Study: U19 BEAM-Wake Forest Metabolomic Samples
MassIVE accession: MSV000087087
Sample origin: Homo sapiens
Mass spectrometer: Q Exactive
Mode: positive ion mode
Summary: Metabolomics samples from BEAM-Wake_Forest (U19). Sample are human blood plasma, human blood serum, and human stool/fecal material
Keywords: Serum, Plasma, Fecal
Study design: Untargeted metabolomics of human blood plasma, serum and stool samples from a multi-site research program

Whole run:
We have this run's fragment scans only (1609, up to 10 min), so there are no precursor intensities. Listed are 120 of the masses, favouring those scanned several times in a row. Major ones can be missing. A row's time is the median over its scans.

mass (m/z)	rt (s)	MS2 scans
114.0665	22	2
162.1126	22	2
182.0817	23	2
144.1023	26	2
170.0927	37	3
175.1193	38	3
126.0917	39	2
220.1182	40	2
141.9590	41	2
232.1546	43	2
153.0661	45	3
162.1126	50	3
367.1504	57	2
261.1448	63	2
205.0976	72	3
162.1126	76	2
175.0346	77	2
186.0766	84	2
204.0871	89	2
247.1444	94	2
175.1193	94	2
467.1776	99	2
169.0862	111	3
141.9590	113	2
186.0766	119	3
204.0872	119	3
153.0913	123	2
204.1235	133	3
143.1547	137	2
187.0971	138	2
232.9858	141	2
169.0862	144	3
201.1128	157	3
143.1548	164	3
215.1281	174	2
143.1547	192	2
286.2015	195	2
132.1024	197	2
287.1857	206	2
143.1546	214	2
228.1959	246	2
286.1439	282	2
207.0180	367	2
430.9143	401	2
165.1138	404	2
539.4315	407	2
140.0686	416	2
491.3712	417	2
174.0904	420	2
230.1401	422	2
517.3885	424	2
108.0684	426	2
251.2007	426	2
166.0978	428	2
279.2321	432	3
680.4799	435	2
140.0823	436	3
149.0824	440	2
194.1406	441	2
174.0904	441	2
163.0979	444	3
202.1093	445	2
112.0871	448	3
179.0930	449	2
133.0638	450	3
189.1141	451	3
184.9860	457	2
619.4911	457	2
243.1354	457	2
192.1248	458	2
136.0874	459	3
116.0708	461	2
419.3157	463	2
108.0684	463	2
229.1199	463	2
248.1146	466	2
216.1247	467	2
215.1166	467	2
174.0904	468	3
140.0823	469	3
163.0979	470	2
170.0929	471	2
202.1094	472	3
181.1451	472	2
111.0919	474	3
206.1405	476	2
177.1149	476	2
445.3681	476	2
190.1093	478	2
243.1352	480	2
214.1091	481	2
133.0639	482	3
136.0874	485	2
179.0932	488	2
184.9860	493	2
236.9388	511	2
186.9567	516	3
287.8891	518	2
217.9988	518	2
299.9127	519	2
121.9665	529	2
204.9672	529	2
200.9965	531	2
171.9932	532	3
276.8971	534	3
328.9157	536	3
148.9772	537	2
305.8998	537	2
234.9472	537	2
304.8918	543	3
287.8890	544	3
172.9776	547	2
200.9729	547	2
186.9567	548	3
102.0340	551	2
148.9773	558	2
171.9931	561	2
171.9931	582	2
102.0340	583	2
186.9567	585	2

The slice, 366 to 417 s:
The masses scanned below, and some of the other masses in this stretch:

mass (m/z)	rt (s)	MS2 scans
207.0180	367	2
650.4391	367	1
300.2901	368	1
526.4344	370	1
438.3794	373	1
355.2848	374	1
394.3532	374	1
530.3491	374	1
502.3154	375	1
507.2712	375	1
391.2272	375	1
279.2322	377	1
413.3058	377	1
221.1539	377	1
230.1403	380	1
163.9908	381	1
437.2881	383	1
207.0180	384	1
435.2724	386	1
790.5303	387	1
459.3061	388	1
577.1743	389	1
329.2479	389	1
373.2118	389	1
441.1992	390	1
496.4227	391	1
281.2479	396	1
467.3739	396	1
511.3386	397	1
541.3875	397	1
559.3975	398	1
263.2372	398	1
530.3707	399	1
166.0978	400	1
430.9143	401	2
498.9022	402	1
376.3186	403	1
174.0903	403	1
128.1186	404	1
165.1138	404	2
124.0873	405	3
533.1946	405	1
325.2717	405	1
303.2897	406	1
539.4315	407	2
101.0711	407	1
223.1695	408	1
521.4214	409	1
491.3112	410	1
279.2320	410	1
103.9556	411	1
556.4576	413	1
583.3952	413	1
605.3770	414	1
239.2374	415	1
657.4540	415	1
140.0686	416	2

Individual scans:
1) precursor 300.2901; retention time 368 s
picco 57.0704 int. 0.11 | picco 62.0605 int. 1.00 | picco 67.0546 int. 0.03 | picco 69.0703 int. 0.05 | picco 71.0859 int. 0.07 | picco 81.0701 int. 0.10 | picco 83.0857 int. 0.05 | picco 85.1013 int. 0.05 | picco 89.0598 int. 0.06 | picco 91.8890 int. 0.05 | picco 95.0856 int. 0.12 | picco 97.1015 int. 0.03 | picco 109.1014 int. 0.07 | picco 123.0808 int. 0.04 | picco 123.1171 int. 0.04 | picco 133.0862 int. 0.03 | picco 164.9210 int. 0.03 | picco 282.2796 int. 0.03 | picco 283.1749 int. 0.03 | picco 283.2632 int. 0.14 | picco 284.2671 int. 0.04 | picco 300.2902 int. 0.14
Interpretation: Putatively Palmitoylethanolamide (C18H37NO2, [M+H]+): CCCCCCCCCCCCCCCC(=O)NCCO Lipid shorthand: NAE 16:0. Branching and double-bond position are not determined by this spectrum.
Peak formulas, by exact mass:
300.2902 C18H38NO2+ precursor
283.2632 C18H35O2+ (loss of NH3)
282.2796 C18H36NO+ (loss of H2O)
123.1171 C9H15+
109.1014 C8H13+
97.1015 C7H13+
95.0856 C7H11+
85.1013 C6H13+
83.0857 C6H11+
81.0701 C6H9+
71.0859 C5H11+
69.0703 C5H9+
62.0605 C2H8NO+
57.0704 C4H9+

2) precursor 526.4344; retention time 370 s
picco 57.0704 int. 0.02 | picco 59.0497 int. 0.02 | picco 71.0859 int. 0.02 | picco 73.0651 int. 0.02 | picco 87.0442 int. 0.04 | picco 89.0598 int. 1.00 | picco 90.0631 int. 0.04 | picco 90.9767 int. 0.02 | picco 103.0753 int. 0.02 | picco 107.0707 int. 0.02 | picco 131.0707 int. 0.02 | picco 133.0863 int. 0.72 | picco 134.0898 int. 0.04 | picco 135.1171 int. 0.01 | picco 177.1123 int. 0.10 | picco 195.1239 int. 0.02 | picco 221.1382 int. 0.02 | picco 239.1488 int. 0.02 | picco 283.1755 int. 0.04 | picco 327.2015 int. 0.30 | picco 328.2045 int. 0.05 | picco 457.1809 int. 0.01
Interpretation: Ion C27H60NO8+, likely [M+NH4]+ of C27H56O8; structure open. (p = 0.98).
Chance of each structure for C27H56O8 [M+NH4]+:
CCCCCCCCCCCCCOCCOCCOCCOCCOCCOCCOCCO, p=0.19
CCCCCCCCCCCC(C)OCCOCCOCCOCCOCCOCCOCCO (in silico), p=0.10
something else, p=0.71
Peak formulas, by exact mass:
327.2015 C14H31O8+ (loss of C13H29N)

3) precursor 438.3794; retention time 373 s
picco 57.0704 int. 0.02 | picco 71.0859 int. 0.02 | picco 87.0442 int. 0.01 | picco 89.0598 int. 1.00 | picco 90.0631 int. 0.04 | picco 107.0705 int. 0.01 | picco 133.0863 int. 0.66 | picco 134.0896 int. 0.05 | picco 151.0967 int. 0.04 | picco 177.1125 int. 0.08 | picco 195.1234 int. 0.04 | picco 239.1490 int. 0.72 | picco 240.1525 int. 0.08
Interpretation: Ion C23H52NO6+, likely [M+NH4]+ of C23H48O6; structure open. (p = 0.90).
Chance of each structure for C23H48O6 [M+NH4]+:
2-[2-[2-[2-(2-tridecoxyethoxy)ethoxy]ethoxy]ethoxy]ethanol, CCCCCCCCCCCCCOCCOCCOCCOCCOCCO, p=0.13
CCCCCCCCCCCC(C)OCCOCCOCCOCCOCCO (in silico), p=0.08
CCCCCCCC(CCCCC)OCCOCCOCCOCCOCCO, p=0.03
something else, p=0.76
Peak formulas, by exact mass:
239.1490 C10H23O6+ (loss of C13H29N)
195.1234 C8H19O5+
151.0967 C6H15O4+

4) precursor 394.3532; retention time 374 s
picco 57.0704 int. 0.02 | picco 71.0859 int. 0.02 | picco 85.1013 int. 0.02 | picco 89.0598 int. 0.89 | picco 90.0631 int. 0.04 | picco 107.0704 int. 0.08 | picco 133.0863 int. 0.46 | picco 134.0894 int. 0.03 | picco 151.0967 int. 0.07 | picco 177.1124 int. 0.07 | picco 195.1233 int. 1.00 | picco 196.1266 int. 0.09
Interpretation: Ion C21H48NO5+, likely [M+NH4]+ of C21H44O5; structure open. (p = 0.98). Likely class: Organooxygen compounds.
Chance of each structure for C21H44O5 [M+NH4]+:
2-[2-[2-(2-tridecoxyethoxy)ethoxy]ethoxy]ethanol, CCCCCCCCCCCCCOCCOCCOCCOCCO, p=0.13
2-[2-[2-(2-tridecan-7-yloxyethoxy)ethoxy]ethoxy]ethanol, CCCCCCC(CCCCCC)OCCOCCOCCOCCO, p=0.06
CCCCCCCCCCCC(C)OCCOCCOCCOCCO (in silico), p=0.04
something else, p=0.77
Peak formulas, by exact mass:
195.1233 C8H19O5+ (loss of C13H29N)
151.0967 C6H15O4+
107.0704 C4H11O3+

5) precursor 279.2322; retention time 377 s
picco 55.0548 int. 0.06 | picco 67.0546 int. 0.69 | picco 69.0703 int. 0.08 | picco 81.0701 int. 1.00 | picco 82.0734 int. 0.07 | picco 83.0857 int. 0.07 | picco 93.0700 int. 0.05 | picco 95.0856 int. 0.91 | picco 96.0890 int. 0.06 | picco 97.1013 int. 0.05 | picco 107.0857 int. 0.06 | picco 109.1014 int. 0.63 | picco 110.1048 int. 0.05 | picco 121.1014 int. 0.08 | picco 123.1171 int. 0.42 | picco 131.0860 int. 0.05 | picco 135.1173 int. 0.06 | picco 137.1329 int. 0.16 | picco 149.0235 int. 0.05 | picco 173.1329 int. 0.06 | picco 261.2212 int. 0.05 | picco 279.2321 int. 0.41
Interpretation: Ion formula C18H31O2+; adduct and structure open. (p = 1.00). Likely class: Fatty Acyls.
Peak formulas, by exact mass:
279.2321 C18H31O2+ precursor
261.2212 C18H29O+ (loss of H2O)
137.1329 C10H17+ (loss of C8H14O2)
135.1173 C10H15+ (loss of C8H16O2)
131.0860 C10H11+
123.1171 C9H15+ (loss of C9H16O2)
121.1014 C9H13+ (loss of C9H18O2)
109.1014 C8H13+ (loss of C10H18O2)
107.0857 C8H11+ (loss of C10H20O2)
97.1013 C7H13+ (loss of C11H18O2)
95.0856 C7H11+ (loss of C11H20O2)
93.0700 C7H9+ (loss of C11H22O2)
83.0857 C6H11+ (loss of C12H20O2)
81.0701 C6H9+ (loss of C12H22O2)
69.0703 C5H9+
67.0546 C5H7+
55.0548 C4H7+

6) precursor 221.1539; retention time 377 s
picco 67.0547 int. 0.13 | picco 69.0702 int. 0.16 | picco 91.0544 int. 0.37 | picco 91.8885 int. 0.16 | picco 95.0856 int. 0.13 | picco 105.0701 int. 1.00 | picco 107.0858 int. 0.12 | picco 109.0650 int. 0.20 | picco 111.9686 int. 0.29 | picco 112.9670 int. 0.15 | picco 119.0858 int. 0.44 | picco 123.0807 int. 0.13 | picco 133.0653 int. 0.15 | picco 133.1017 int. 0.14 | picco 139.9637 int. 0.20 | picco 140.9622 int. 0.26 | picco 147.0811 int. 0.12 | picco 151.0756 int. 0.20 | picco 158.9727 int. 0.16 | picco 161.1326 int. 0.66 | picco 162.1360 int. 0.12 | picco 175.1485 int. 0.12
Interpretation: Ion formula C14H21O2+; adduct and structure open. (p = 0.99).
Peak formulas, by exact mass:
175.1485 C13H19+ (loss of CH2O2)
161.1326 C12H17+ (loss of C2H4O2)
151.0756 C9H11O2+ (loss of C5H10)
147.0811 C10H11O+ (loss of C4H10O)
133.1017 C10H13+ (loss of C4H8O2)
133.0653 C9H9O+ (loss of C5H12O)
123.0807 C8H11O+ (loss of C6H10O)
119.0858 C9H11+ (loss of C5H10O2)
109.0650 C7H9O+ (loss of C7H12O)
107.0858 C8H11+ (loss of C6H10O2)
105.0701 C8H9+ (loss of C6H12O2)
95.0856 C7H11+ (loss of C7H10O2)
91.0544 C7H7+ (loss of C7H14O2)
69.0702 C5H9+ (loss of C9H12O2)
67.0547 C5H7+ (loss of C9H14O2)

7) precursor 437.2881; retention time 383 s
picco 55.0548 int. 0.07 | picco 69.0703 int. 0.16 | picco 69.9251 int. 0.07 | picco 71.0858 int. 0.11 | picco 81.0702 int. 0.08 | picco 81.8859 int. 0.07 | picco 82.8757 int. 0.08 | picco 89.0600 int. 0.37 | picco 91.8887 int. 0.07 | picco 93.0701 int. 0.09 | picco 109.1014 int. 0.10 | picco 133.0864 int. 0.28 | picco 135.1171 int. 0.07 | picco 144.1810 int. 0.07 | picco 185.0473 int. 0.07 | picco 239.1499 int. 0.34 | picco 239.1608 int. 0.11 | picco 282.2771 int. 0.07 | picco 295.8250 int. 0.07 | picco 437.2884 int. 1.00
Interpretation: Ion C23H42NaO6+, likely [M+Na]+ of C23H42O6; structure open. Another ion of the same compound would help confirm this. (p = 0.92).
Peak formulas, by exact mass:
437.2884 C23H42NaO6+ precursor
239.1499 C10H23O6+ (loss of C13H19Na)
135.1171 C10H15+
109.1014 C8H13+
93.0701 C7H9+
81.0702 C6H9+
71.0858 C5H11+
69.0703 C5H9+
55.0548 C4H7+

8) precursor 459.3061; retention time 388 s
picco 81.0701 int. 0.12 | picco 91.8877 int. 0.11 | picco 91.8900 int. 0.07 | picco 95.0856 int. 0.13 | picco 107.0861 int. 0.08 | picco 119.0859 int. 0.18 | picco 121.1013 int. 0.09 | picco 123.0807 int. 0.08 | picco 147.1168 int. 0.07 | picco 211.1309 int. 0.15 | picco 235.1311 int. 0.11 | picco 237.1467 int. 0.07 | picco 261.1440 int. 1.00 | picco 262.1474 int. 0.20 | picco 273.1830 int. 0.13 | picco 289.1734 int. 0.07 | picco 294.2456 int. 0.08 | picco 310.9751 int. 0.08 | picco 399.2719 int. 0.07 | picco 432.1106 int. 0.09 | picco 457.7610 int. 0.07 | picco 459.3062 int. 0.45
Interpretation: Low-mass fragments fit 147.1168 C11H15+, 123.0807 C8H11O+, 121.1013 C9H13+, 119.0859 C9H11+, 107.0861 C8H11+, 95.0856 C7H11+, 81.0701 C6H9+. No formula scored well. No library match.

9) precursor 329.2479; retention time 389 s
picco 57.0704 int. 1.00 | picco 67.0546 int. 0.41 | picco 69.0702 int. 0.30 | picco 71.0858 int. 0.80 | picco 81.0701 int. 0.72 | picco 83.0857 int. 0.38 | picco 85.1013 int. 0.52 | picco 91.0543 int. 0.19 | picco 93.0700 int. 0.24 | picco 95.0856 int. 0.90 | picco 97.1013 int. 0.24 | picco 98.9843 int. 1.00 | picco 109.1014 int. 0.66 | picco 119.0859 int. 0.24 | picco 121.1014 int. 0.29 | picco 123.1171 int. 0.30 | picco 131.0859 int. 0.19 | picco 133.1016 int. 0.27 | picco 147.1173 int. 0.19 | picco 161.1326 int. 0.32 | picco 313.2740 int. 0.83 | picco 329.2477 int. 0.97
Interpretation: Ion formula C22H33O2+; adduct and structure open. (p = 1.00).
Peak formulas, by exact mass:
329.2477 C22H33O2+ precursor
161.1326 C12H17+ (loss of C10H16O2)
147.1173 C11H15+ (loss of C11H18O2)
133.1016 C10H13+ (loss of C12H20O2)
131.0859 C10H11+ (loss of C12H22O2)
123.1171 C9H15+
121.1014 C9H13+
119.0859 C9H11+
109.1014 C8H13+
97.1013 C7H13+
95.0856 C7H11+
93.0700 C7H9+
91.0543 C7H7+
85.1013 C6H13+
83.0857 C6H11+
81.0701 C6H9+
71.0858 C5H11+
69.0702 C5H9+
67.0546 C5H7+
57.0704 C4H9+

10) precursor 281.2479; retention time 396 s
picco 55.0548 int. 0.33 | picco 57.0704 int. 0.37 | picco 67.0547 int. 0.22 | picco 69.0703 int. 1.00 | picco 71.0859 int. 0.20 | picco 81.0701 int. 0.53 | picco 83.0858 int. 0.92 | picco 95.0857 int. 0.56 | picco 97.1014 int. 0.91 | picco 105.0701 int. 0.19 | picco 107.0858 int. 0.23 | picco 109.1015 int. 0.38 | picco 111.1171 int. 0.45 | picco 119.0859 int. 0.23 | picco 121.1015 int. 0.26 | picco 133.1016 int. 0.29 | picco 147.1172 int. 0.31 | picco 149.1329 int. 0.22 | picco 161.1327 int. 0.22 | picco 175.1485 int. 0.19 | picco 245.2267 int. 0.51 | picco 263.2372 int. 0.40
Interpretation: Ion formula C18H33O2+; adduct and structure open. (p = 1.00).
Peak formulas, by exact mass:
263.2372 C18H31O+ (loss of H2O)
245.2267 C18H29+ (loss of 2 H2O)
149.1329 C11H17+ (loss of C7H16O2)
147.1172 C11H15+
133.1016 C10H13+
121.1015 C9H13+ (loss of C9H20O2)
119.0859 C9H11+
111.1171 C8H15+ (loss of C10H18O2)
109.1015 C8H13+ (loss of C10H20O2)
107.0858 C8H11+ (loss of C10H22O2)
105.0701 C8H9+
97.1014 C7H13+ (loss of C11H20O2)
95.0857 C7H11+ (loss of C11H22O2)
83.0858 C6H11+ (loss of C12H22O2)
81.0701 C6H9+
71.0859 C5H11+
69.0703 C5H9+
67.0547 C5H7+
57.0704 C4H9+
55.0548 C4H7+

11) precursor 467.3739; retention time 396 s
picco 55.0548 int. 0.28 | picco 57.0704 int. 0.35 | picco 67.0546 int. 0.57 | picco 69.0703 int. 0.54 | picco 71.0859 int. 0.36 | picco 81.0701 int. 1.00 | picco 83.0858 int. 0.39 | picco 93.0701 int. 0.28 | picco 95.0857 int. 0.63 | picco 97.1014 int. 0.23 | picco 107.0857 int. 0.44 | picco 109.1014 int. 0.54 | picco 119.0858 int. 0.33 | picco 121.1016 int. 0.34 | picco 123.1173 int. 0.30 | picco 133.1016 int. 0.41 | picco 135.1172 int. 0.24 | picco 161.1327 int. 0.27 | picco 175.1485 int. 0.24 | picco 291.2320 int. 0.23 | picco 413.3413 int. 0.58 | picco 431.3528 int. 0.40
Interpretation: Ion formula C28H51O5+; adduct and structure open. (p = 0.99).
Peak formulas, by exact mass:
431.3528 C28H47O3+ (loss of 2 H2O)
413.3413 C28H45O2+ (loss of 3 H2O)
291.2320 C19H31O2+ (loss of C9H20O3)
175.1485 C13H19+
161.1327 C12H17+
135.1172 C10H15+
133.1016 C10H13+
123.1173 C9H15+
121.1016 C9H13+
119.0858 C9H11+
109.1014 C8H13+
107.0857 C8H11+
97.1014 C7H13+
95.0857 C7H11+
93.0701 C7H9+
83.0858 C6H11+
81.0701 C6H9+
71.0859 C5H11+
69.0703 C5H9+
67.0546 C5H7+
57.0704 C4H9+
55.0548 C4H7+

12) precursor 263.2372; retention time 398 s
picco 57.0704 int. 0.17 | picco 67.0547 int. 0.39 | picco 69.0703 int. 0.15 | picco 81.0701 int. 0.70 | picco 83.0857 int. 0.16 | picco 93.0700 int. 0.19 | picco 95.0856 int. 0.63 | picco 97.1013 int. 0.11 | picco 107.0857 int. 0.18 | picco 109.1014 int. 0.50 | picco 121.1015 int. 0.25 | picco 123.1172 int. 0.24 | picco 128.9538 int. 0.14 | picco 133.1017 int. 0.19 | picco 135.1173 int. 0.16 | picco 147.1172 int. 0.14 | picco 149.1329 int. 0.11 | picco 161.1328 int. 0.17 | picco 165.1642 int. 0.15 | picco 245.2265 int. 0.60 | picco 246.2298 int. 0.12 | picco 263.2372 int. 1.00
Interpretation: Ion formula C18H31O+; adduct and structure open. (p = 1.00).
Peak formulas, by exact mass:
263.2372 C18H31O+ precursor
245.2265 C18H29+ (loss of H2O)
165.1642 C12H21+ (loss of C6H10O)
161.1328 C12H17+ (loss of C6H14O)
149.1329 C11H17+ (loss of C7H14O)
147.1172 C11H15+ (loss of C7H16O)
135.1173 C10H15+ (loss of C8H16O)
133.1017 C10H13+ (loss of C8H18O)
123.1172 C9H15+ (loss of C9H16O)
121.1015 C9H13+ (loss of C9H18O)
109.1014 C8H13+ (loss of C10H18O)
107.0857 C8H11+ (loss of C10H20O)
97.1013 C7H13+ (loss of C11H18O)
95.0856 C7H11+ (loss of C11H20O)
93.0700 C7H9+ (loss of C11H22O)
83.0857 C6H11+ (loss of C12H20O)
81.0701 C6H9+ (loss of C12H22O)
69.0703 C5H9+ (loss of C13H22O)
67.0547 C5H7+ (loss of C13H24O)
57.0704 C4H9+

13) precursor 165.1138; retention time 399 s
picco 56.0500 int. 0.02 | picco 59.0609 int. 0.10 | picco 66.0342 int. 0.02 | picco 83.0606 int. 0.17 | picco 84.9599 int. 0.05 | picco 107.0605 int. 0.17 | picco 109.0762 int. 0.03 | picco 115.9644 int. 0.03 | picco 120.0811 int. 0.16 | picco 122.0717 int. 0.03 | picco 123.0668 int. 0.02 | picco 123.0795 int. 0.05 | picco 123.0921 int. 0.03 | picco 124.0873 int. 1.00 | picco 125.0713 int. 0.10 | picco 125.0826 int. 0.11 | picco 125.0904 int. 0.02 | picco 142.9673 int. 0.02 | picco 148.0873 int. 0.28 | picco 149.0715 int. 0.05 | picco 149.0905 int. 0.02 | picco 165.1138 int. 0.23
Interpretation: Ion formula C8H13N4+; adduct and structure open. (p = 1.00).
Peak formulas, by exact mass:
165.1138 C8H13N4+ precursor
148.0873 C8H10N3+ (loss of NH3)
125.0826 C5H9N4+ (loss of C3H4)
124.0873 C6H10N3+ (loss of C2H3N)
107.0605 C6H7N2+ (loss of C2H6N2)
83.0606 C4H7N2+ (loss of C4H6N2)
59.0609 C2H7N2+ (loss of C6H6N2)

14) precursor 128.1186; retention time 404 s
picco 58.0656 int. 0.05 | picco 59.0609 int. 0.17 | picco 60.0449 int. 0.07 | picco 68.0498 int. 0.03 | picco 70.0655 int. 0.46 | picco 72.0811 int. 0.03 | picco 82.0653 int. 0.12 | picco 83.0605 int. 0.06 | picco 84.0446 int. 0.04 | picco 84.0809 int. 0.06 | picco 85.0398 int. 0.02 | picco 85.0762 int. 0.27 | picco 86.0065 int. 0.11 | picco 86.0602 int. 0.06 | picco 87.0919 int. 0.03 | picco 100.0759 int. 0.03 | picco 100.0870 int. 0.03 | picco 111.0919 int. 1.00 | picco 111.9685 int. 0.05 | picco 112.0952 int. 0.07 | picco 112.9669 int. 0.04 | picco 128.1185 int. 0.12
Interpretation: Ion formula C6H14N3+; adduct and structure open. (p = 1.00).
Chance of each structure for C6H13N3 [M+H]+:
2-(2-methyl-4,5-dihydroimidazol-1-yl)ethanamine, CC1=NCCN1CCN, p=0.10
something else, p=0.90
Peak formulas, by exact mass:
128.1185 C6H14N3+ precursor
111.0919 C6H11N2+ (loss of NH3)
85.0762 C4H9N2+ (loss of C2H5N)
84.0809 C5H10N+ (loss of CH4N2)
83.0605 C4H7N2+ (loss of C2H7N)
82.0653 C5H8N+ (loss of CH6N2)
70.0655 C4H8N+ (loss of C2H6N2)
59.0609 C2H7N2+ (loss of C4H7N)
58.0656 C3H8N+ (loss of C3H6N2)

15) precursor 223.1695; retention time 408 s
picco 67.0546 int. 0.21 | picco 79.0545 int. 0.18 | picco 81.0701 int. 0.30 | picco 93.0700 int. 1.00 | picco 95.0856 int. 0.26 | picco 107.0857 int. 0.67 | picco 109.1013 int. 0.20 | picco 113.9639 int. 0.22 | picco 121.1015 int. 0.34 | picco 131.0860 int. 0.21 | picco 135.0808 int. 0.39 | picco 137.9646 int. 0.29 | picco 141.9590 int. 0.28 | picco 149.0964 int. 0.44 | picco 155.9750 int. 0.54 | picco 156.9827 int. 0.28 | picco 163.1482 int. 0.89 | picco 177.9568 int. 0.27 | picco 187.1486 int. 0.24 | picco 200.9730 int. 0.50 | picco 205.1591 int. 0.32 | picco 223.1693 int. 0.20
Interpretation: Ion formula C14H23O2+; adduct and structure open. (p = 0.97).
Peak formulas, by exact mass:
223.1693 C14H23O2+ precursor
205.1591 C14H21O+ (loss of H2O)
187.1486 C14H19+ (loss of 2 H2O)
163.1482 C12H19+ (loss of C2H4O2)
149.0964 C10H13O+ (loss of C4H10O)
135.0808 C9H11O+ (loss of C5H12O)
121.1015 C9H13+ (loss of C5H10O2)
109.1013 C8H13+ (loss of C6H10O2)
107.0857 C8H11+ (loss of C6H12O2)
95.0856 C7H11+ (loss of C7H12O2)
93.0700 C7H9+ (loss of C7H14O2)
81.0701 C6H9+ (loss of C8H14O2)
79.0545 C6H7+ (loss of C8H16O2)
67.0546 C5H7+ (loss of C9H16O2)

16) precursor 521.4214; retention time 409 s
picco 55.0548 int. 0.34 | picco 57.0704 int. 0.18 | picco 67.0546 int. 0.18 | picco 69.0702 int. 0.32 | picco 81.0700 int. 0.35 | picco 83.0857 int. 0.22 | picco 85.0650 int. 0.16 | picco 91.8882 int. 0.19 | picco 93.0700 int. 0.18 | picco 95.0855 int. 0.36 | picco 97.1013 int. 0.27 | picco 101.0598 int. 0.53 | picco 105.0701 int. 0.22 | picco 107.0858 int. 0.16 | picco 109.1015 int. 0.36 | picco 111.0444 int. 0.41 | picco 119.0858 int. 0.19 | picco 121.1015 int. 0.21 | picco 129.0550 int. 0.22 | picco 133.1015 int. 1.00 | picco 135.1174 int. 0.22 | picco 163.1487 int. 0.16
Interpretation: Formula C32H56O5 ([M+H]+), rings plus double bonds: 5. No structure assigned.
Peak formulas, by exact mass:
163.1487 C12H19+
135.1174 C10H15+
133.1015 C10H13+
129.0550 C6H9O3+
121.1015 C9H13+
119.0858 C9H11+
111.0444 C6H7O2+
109.1015 C8H13+
107.0858 C8H11+
105.0701 C8H9+
101.0598 C5H9O2+
97.1013 C7H13+
95.0855 C7H11+
93.0700 C7H9+
85.0650 C5H9O+
83.0857 C6H11+
81.0700 C6H9+
69.0702 C5H9+
67.0546 C5H7+
57.0704 C4H9+
55.0548 C4H7+

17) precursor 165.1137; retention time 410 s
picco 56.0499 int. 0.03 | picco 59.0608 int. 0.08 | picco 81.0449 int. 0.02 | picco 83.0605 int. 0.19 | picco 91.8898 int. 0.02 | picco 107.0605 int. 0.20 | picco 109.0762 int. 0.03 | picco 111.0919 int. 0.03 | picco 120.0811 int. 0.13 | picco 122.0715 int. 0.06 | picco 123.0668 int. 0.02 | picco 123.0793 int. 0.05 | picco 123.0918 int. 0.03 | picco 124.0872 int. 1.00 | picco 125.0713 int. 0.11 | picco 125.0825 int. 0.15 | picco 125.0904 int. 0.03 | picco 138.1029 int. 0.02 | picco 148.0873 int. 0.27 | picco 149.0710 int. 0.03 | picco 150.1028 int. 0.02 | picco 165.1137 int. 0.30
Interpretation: Ion formula C8H13N4+; adduct and structure open. (p = 1.00).
Peak formulas, by exact mass:
165.1137 C8H13N4+ precursor
148.0873 C8H10N3+ (loss of NH3)
125.0825 C5H9N4+ (loss of C3H4)
124.0872 C6H10N3+ (loss of C2H3N)
122.0715 C6H8N3+ (loss of C2H5N)
107.0605 C6H7N2+ (loss of C2H6N2)
83.0605 C4H7N2+ (loss of C4H6N2)
59.0608 C2H7N2+ (loss of C6H6N2)

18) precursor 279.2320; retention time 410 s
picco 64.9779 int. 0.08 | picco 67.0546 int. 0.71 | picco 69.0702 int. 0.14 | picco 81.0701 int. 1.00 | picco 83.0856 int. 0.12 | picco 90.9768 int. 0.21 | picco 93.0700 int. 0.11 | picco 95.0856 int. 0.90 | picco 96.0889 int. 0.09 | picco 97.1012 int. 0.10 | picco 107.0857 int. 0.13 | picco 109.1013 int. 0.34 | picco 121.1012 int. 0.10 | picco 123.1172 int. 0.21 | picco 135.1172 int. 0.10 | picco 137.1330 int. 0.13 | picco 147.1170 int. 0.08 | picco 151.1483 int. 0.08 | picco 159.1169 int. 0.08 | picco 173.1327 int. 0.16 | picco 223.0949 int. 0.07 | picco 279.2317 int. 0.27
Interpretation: Ion formula C18H31O2+; adduct and structure open. (p = 1.00).
Peak formulas, by exact mass:
279.2317 C18H31O2+ precursor
151.1483 C11H19+ (loss of C7H12O2)
147.1170 C11H15+ (loss of C7H16O2)
137.1330 C10H17+ (loss of C8H14O2)
135.1172 C10H15+ (loss of C8H16O2)
123.1172 C9H15+ (loss of C9H16O2)
121.1012 C9H13+ (loss of C9H18O2)
109.1013 C8H13+ (loss of C10H18O2)
107.0857 C8H11+ (loss of C10H20O2)
97.1012 C7H13+ (loss of C11H18O2)
95.0856 C7H11+ (loss of C11H20O2)
93.0700 C7H9+ (loss of C11H22O2)
83.0856 C6H11+ (loss of C12H20O2)
81.0701 C6H9+ (loss of C12H22O2)
69.0702 C5H9+
67.0546 C5H7+

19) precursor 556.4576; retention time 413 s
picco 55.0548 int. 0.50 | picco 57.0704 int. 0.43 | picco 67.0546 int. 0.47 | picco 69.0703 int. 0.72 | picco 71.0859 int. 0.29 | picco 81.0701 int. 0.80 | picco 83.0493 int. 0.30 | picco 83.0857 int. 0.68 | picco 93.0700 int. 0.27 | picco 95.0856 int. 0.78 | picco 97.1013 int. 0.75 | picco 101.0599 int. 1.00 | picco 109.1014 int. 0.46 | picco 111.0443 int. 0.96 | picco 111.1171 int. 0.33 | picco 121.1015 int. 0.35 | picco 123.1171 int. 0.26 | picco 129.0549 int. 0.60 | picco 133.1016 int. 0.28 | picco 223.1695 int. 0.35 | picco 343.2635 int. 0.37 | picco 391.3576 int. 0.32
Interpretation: Ion C32H62NO6+, likely [M+NH4]+ of C32H58O6; structure open. (p = 0.75).
Peak formulas, by exact mass:
391.3576 C26H47O2+ (loss of C6H15NO4)
223.1695 C14H23O2+
133.1016 C10H13+
129.0549 C6H9O3+
123.1171 C9H15+
121.1015 C9H13+
111.1171 C8H15+
111.0443 C6H7O2+
109.1014 C8H13+
101.0599 C5H9O2+
97.1013 C7H13+
95.0856 C7H11+
93.0700 C7H9+
83.0857 C6H11+
83.0493 C5H7O+
81.0701 C6H9+
71.0859 C5H11+
69.0703 C5H9+
67.0546 C5H7+
57.0704 C4H9+
55.0548 C4H7+

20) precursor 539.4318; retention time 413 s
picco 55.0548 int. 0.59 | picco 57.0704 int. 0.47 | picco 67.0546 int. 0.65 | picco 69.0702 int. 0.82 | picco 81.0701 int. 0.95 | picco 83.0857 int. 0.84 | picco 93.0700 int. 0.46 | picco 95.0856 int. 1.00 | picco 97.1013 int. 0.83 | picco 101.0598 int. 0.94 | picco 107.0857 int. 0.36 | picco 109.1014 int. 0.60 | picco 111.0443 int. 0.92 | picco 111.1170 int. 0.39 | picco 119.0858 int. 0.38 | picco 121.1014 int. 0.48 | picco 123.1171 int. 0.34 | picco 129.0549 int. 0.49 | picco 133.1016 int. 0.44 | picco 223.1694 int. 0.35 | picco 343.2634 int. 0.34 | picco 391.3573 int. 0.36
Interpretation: Tentative composition C32H59O6+. Another ion of the same compound would help confirm this. (p = 0.65).
Peak formulas, by exact mass:
391.3573 C26H47O2+ (loss of C6H12O4)
223.1694 C14H23O2+
133.1016 C10H13+
129.0549 C6H9O3+
123.1171 C9H15+
121.1014 C9H13+
119.0858 C9H11+
111.1170 C8H15+
111.0443 C6H7O2+
109.1014 C8H13+
107.0857 C8H11+
101.0598 C5H9O2+
97.1013 C7H13+
95.0856 C7H11+
93.0700 C7H9+
83.0857 C6H11+
81.0701 C6H9+
69.0702 C5H9+
67.0546 C5H7+
57.0704 C4H9+
55.0548 C4H7+

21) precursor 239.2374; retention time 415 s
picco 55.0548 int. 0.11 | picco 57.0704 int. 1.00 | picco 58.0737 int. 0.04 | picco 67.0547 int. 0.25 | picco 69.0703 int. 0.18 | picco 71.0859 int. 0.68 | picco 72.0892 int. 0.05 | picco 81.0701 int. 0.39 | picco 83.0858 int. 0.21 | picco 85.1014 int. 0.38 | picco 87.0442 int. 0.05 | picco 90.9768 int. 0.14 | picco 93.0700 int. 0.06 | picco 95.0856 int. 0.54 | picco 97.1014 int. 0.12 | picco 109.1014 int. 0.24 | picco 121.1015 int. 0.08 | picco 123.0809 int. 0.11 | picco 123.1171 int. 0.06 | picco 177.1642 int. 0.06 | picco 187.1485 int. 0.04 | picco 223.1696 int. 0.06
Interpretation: Ion formula C16H31O+; adduct and structure open. (p = 1.00).
Peak formulas, by exact mass:
177.1642 C13H21+
123.1171 C9H15+ (loss of C7H16O)
121.1015 C9H13+
109.1014 C8H13+ (loss of C8H18O)
97.1014 C7H13+ (loss of C9H18O)
95.0856 C7H11+ (loss of C9H20O)
93.0700 C7H9+
85.1014 C6H13+ (loss of C10H18O)
83.0858 C6H11+ (loss of C10H20O)
81.0701 C6H9+ (loss of C10H22O)
71.0859 C5H11+ (loss of C11H20O)
69.0703 C5H9+ (loss of C11H22O)
67.0547 C5H7+ (loss of C11H24O)
57.0704 C4H9+ (loss of C12H22O)
55.0548 C4H7+ (loss of C12H24O)

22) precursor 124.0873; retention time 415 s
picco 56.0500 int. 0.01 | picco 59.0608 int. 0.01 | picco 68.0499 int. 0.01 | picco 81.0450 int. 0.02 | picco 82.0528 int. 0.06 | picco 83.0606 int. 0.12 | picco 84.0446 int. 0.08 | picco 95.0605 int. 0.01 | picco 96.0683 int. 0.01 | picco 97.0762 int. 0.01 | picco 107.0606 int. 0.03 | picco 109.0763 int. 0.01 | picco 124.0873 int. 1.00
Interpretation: Ion formula C6H10N3+; adduct and structure open. (p = 1.00).
Peak formulas, by exact mass:
124.0873 C6H10N3+ precursor
107.0606 C6H7N2+ (loss of NH3)
97.0762 C5H9N2+ (loss of HCN)
95.0605 C5H7N2+ (loss of CH3N)
83.0606 C4H7N2+ (loss of C2H3N)
81.0450 C4H5N2+ (loss of C2H5N)
68.0499 C4H6N+ (loss of C2H4N2)
59.0608 C2H7N2+ (loss of C4H3N)
56.0500 C3H6N+ (loss of C3H4N2)

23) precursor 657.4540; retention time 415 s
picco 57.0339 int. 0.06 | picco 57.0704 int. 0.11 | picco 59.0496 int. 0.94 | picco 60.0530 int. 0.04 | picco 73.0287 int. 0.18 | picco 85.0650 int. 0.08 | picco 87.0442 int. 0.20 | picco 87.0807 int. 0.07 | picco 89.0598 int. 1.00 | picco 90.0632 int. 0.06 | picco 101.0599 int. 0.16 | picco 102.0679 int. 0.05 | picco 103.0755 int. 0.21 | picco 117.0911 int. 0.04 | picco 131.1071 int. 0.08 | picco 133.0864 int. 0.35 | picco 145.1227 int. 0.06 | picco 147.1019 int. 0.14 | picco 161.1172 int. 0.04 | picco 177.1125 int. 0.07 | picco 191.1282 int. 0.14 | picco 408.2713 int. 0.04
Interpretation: Low-mass fragments fit 147.1019 C7H15O3+, 145.1227 C8H17O2+, 133.0864 C6H13O3+, 131.1071 C7H15O2+, 103.0755 C5H11O2+, 101.0599 C5H9O2+, 89.0598 C4H9O2+, 87.0807 C5H11O+, 87.0442 C4H7O2+, 85.0650 C5H9O+, 73.0287 C3H5O2+, 59.0496 C3H7O+, 57.0704 C4H9+, 57.0339 C3H5O+. Possible markers: 133.0864 (polyethylene glycol unit), 89.0598 (polyethylene glycol unit). No formula scored well. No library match.

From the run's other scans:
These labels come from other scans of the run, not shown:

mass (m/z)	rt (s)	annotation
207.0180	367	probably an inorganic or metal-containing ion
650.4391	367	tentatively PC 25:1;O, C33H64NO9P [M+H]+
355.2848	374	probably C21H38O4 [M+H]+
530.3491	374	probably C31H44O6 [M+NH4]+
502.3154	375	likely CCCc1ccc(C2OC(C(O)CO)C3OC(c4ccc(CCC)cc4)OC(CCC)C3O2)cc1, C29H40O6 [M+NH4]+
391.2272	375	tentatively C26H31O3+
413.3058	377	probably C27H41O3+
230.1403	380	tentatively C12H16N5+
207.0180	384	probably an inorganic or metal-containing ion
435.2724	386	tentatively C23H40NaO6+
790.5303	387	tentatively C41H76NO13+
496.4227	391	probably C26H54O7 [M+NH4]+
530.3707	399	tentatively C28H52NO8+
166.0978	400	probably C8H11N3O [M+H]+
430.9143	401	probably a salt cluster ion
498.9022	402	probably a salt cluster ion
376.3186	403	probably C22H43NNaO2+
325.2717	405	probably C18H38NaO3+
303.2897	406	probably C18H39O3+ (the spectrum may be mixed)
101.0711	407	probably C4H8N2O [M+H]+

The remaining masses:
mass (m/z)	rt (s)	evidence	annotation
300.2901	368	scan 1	putatively Palmitoylethanolamide or an isomer, C18H37NO2 [M+H]+
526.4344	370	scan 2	probably C27H56O8 [M+NH4]+
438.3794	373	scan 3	probably C23H48O6 [M+NH4]+
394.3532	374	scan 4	probably C21H44O5 [M+NH4]+
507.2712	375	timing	probably [M+Na]+ of the molecule that gives 502.3154 (C29H40O6)
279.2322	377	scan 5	C18H31O2+
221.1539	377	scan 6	C14H21O2+
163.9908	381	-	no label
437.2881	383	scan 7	probably C23H42O6 [M+Na]+
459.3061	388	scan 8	no label
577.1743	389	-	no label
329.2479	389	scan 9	C22H33O2+
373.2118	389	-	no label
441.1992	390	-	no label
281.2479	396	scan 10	C18H33O2+
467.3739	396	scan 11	C28H51O5+
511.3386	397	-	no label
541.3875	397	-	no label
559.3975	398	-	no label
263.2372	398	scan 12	C18H31O+
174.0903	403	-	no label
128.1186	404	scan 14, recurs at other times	C6H14N3+ (perhaps background, or a peak's tail)
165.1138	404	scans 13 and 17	C8H13N4+
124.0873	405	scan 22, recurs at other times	C6H10N3+ (perhaps background, or a peak's tail)
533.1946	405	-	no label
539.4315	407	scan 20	tentatively C32H59O6+
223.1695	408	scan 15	C14H23O2+
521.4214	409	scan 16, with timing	probably [M+H-H2O]+ of the molecule that gives 556.4576 (C32H58O6)
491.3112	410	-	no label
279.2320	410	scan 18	C18H31O2+
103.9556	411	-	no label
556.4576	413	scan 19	probably C32H58O6 [M+NH4]+
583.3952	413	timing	probably [M+2Na-H]+ of the molecule that gives 556.4576 (C32H58O6)
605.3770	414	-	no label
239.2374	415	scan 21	C16H31O+
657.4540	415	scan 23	no label
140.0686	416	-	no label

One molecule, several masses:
- At 375 s, 2 masses probably come from one molecule, likely CCCc1ccc(C2OC(C(O)CO)C3OC(c4ccc(CCC)cc4)OC(CCC)C3O2)cc1 (C29H40O6): 502.3154 [M+NH4]+ and 507.2712 [M+Na]+.
- At 413 s, 3 masses probably come from one molecule, C32H58O6: 556.4576 [M+NH4]+, 521.4214 [M+H-H2O]+ and 583.3952 [M+2Na-H]+.